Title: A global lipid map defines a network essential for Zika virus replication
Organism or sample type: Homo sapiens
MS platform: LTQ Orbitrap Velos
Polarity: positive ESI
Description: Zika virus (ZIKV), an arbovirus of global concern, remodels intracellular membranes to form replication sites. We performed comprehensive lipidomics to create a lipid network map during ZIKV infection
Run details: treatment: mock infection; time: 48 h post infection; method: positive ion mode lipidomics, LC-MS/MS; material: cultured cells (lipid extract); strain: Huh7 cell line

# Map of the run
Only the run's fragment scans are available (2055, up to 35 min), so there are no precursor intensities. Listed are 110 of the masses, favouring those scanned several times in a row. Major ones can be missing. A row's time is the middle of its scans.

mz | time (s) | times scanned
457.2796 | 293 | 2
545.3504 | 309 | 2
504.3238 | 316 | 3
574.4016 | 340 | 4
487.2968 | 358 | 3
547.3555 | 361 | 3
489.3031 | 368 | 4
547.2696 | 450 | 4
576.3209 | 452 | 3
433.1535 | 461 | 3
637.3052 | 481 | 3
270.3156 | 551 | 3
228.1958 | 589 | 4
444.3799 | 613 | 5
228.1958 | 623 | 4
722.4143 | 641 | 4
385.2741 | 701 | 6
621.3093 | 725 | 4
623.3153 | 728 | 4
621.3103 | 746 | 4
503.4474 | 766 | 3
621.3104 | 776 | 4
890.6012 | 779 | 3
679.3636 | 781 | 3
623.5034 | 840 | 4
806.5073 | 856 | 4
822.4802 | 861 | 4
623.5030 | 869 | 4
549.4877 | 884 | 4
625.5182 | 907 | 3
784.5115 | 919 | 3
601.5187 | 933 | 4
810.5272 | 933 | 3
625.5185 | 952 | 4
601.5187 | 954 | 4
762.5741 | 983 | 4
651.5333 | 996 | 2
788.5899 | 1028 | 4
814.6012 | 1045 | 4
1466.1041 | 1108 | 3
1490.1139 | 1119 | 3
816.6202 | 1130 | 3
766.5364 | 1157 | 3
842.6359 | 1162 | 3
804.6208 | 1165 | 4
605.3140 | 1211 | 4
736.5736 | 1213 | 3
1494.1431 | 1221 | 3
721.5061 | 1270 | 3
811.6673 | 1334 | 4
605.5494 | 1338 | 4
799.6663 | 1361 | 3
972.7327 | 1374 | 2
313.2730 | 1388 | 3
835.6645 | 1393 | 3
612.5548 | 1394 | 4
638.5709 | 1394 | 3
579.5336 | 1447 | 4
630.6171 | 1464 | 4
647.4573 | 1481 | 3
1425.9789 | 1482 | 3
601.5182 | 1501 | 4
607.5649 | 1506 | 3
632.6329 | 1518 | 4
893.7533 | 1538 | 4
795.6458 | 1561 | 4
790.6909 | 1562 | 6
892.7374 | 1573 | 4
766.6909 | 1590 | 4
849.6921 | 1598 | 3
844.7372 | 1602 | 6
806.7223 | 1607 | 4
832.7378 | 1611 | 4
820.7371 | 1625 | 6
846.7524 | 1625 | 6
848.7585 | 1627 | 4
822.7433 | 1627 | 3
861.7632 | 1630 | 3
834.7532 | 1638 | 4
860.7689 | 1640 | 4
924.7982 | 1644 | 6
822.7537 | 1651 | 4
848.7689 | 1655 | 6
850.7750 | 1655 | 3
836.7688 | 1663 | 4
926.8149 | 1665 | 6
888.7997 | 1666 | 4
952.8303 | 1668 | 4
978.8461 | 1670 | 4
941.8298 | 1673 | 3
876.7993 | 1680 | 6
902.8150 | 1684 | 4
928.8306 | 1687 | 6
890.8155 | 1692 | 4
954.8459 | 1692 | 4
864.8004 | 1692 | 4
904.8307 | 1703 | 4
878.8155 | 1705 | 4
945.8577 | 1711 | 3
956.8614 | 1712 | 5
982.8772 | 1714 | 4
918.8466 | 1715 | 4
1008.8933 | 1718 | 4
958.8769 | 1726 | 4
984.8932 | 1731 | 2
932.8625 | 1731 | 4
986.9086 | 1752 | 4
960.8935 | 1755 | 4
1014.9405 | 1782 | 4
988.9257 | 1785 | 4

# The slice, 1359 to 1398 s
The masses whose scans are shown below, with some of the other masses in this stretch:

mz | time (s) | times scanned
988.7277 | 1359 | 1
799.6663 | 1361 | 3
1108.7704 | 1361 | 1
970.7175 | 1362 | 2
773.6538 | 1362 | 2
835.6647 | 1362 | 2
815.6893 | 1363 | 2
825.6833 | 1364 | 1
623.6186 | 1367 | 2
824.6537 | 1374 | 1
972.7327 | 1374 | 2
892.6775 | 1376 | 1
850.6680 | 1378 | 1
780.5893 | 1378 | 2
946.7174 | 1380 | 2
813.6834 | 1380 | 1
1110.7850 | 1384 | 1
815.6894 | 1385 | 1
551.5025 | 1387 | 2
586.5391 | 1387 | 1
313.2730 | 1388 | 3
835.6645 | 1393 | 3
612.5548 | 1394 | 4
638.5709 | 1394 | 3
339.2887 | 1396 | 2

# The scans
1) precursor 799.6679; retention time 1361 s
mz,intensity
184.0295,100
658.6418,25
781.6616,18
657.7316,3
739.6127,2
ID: Best ion formula, uncertain: C46H92N2O6P+. A better scan would help confirm this.

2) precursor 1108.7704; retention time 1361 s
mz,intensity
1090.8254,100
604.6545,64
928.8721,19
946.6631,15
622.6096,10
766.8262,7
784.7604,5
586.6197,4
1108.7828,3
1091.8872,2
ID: Best ion formula, uncertain: C58H110NO18+. A better scan would help confirm this. Some main peaks are unassigned, so the spectrum may be mixed.

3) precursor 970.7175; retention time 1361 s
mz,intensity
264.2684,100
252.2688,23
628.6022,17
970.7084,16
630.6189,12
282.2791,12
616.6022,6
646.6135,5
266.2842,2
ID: Tentatively the lipid Hex2Cer 42:3;O2 (C54H99NO13, [M+H]+). Estimated probability 0.54.
Fragment ions: 970.7084 = precursor; 646.6135 = C42H80NO3+; 630.6189 = C42H80NO2+; 628.6022 = C42H78NO2+; 616.6022 = C41H78NO2+; 282.2791 = C18H36NO+; 264.2684 = C18H34N+; 252.2688 = C17H34N+

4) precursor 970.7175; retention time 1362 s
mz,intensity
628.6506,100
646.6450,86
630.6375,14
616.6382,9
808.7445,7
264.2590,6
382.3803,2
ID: Composition C54H100NO13+; not identified further. A better scan would help confirm this.

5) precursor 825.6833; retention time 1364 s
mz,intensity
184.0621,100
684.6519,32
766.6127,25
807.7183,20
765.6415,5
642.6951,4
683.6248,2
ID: Best ion formula, uncertain: C48H94N2O6P+. A better scan would help confirm this.

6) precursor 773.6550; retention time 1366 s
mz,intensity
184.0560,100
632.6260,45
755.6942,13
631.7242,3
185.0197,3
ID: Best ion formula, uncertain: C44H90N2O6P+. A better scan would help confirm this. Some main peaks are unassigned, so the spectrum may be mixed.

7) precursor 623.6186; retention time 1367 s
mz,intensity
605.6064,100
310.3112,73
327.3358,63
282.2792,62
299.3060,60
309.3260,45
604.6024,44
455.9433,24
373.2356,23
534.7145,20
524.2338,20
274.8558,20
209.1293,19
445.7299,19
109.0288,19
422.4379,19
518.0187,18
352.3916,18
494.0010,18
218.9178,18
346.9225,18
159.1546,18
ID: Likely inorganic or metal-containing ion. A better scan would help confirm this. Estimated probability 0.78.

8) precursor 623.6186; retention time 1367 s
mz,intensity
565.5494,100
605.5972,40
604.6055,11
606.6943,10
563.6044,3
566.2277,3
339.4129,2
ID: Likely inorganic or metal-containing ion. Estimated probability 0.65.

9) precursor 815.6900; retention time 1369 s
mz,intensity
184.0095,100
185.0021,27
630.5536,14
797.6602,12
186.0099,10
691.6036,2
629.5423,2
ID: Best ion formula, uncertain: C47H94N2O6P+. What was isolated is the M+2 isotope of that ion.

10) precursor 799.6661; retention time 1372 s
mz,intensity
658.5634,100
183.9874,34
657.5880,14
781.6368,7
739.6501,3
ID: Tentatively the lipid SM 41:2;O2 (C46H91N2O6P, [M+H]+). A better scan would help confirm this. Estimated probability 0.64.

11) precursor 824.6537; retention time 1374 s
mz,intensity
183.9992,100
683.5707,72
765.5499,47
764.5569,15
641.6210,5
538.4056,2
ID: Best ion formula, uncertain: C48H91NO7P+. A better scan would help confirm this.

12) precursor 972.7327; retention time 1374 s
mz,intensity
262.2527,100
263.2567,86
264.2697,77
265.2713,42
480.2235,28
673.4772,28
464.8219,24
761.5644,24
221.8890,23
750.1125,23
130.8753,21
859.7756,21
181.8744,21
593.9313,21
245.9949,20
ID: Best ion formula, uncertain: C54H102NO13+.

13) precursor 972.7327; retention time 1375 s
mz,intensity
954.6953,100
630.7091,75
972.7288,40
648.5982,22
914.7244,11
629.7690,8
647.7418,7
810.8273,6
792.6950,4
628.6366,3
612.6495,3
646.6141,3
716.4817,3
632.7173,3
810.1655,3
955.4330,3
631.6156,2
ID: Best ion formula, uncertain: C54H102NO13+. A better scan would help confirm this.

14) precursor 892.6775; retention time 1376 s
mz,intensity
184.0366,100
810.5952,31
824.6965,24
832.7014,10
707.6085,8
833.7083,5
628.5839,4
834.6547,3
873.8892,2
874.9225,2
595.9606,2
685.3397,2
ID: Probably PC 44:5, C52H94NO8P, as [M+H]+. A better scan would help confirm this. Estimated probability 0.89.
Fragment ions: 810.5952 = C50H83O6P+•; 707.6085 = C44H84O4P+; 184.0366 = C4H11NO5P+

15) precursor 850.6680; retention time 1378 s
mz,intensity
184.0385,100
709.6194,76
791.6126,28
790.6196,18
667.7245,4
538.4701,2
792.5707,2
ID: Best ion formula, uncertain: C50H93NO7P+. A better scan would help confirm this.

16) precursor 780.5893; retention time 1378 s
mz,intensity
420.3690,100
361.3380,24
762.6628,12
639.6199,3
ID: Best ion formula, uncertain: C45H83NO7P+.

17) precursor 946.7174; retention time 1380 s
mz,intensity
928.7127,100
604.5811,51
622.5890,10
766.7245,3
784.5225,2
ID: Composition C52H100NO13+; not identified further. A better scan would help confirm this.

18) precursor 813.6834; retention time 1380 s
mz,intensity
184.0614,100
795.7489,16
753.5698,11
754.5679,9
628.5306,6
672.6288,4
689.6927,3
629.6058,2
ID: Best ion formula, uncertain: C47H94N2O6P+. A better scan would help confirm this.

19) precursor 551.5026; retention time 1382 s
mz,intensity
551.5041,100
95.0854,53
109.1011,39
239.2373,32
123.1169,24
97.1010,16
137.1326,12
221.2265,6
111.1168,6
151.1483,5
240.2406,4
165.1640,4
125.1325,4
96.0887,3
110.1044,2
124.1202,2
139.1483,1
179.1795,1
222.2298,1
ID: Composition C35H67O4+; not identified further. Estimated probability 1.00. Likely class: Glycerolipids.
Fragment ions: 551.5041 = precursor; 239.2373 = C16H31O+; 221.2265 = C16H29+; 165.1640 = C12H21+; 151.1483 = C11H19+; 137.1326 = C10H17+; 125.1325 = C9H17+; 123.1169 = C9H15+; 111.1168 = C8H15+; 109.1011 = C8H13+; 97.1010 = C7H13+; 95.0854 = C7H11+

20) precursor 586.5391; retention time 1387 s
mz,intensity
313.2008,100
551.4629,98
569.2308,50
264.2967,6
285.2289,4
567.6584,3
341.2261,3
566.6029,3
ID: Best ion formula, uncertain: C35H72NO5+. A better scan would help confirm this. Some main peaks are unassigned, so the spectrum may be mixed.

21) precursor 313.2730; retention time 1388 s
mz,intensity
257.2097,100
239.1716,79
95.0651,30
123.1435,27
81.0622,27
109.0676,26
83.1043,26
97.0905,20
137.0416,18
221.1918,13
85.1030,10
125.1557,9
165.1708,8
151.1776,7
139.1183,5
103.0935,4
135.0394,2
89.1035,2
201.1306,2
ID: Best ion formula, uncertain: C19H37O3+. May be an in-source fragment. Some main peaks are unassigned, so the spectrum may be mixed.

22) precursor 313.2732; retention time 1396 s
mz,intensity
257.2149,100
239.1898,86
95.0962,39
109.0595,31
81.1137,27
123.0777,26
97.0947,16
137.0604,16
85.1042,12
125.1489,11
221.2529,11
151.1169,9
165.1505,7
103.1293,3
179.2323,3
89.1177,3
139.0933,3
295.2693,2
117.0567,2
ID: Best ion formula, uncertain: C19H37O3+. A better scan would help confirm this. Some main peaks are unassigned, so the spectrum may be mixed.

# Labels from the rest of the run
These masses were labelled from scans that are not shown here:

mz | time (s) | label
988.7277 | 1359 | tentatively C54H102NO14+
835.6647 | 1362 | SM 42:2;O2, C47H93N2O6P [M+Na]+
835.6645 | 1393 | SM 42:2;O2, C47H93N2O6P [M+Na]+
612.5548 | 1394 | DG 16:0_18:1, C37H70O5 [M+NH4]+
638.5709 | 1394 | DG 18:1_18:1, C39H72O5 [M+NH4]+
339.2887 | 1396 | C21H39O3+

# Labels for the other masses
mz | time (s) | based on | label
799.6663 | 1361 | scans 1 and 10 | tentatively SM 41:2;O2, C46H91N2O6P [M+H]+
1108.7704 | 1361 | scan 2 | tentatively C58H110NO18+ (the spectrum may be mixed)
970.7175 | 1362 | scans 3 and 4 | tentatively Hex2Cer 42:3;O2, C54H99NO13 [M+H]+
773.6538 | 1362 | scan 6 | tentatively C44H90N2O6P+ (the spectrum may be mixed)
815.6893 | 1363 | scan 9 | perhaps an isotope peak of C47H94N2O6P+
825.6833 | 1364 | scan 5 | tentatively C48H94N2O6P+
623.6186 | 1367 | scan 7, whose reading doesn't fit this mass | unassigned
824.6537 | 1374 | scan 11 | tentatively C48H91NO7P+
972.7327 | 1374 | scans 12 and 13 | tentatively C54H102NO13+
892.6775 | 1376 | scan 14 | likely PC 44:5, C52H94NO8P [M+H]+
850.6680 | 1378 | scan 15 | tentatively C50H93NO7P+
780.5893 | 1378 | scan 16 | tentatively C45H83NO7P+
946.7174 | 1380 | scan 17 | probably C52H100NO13+
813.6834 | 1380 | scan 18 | tentatively C47H94N2O6P+
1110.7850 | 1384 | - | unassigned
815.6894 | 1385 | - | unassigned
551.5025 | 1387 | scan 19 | C35H67O4+
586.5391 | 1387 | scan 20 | tentatively C35H72NO5+ (the spectrum may be mixed)
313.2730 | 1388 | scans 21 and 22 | tentatively C19H37O3+ (the spectrum may be mixed)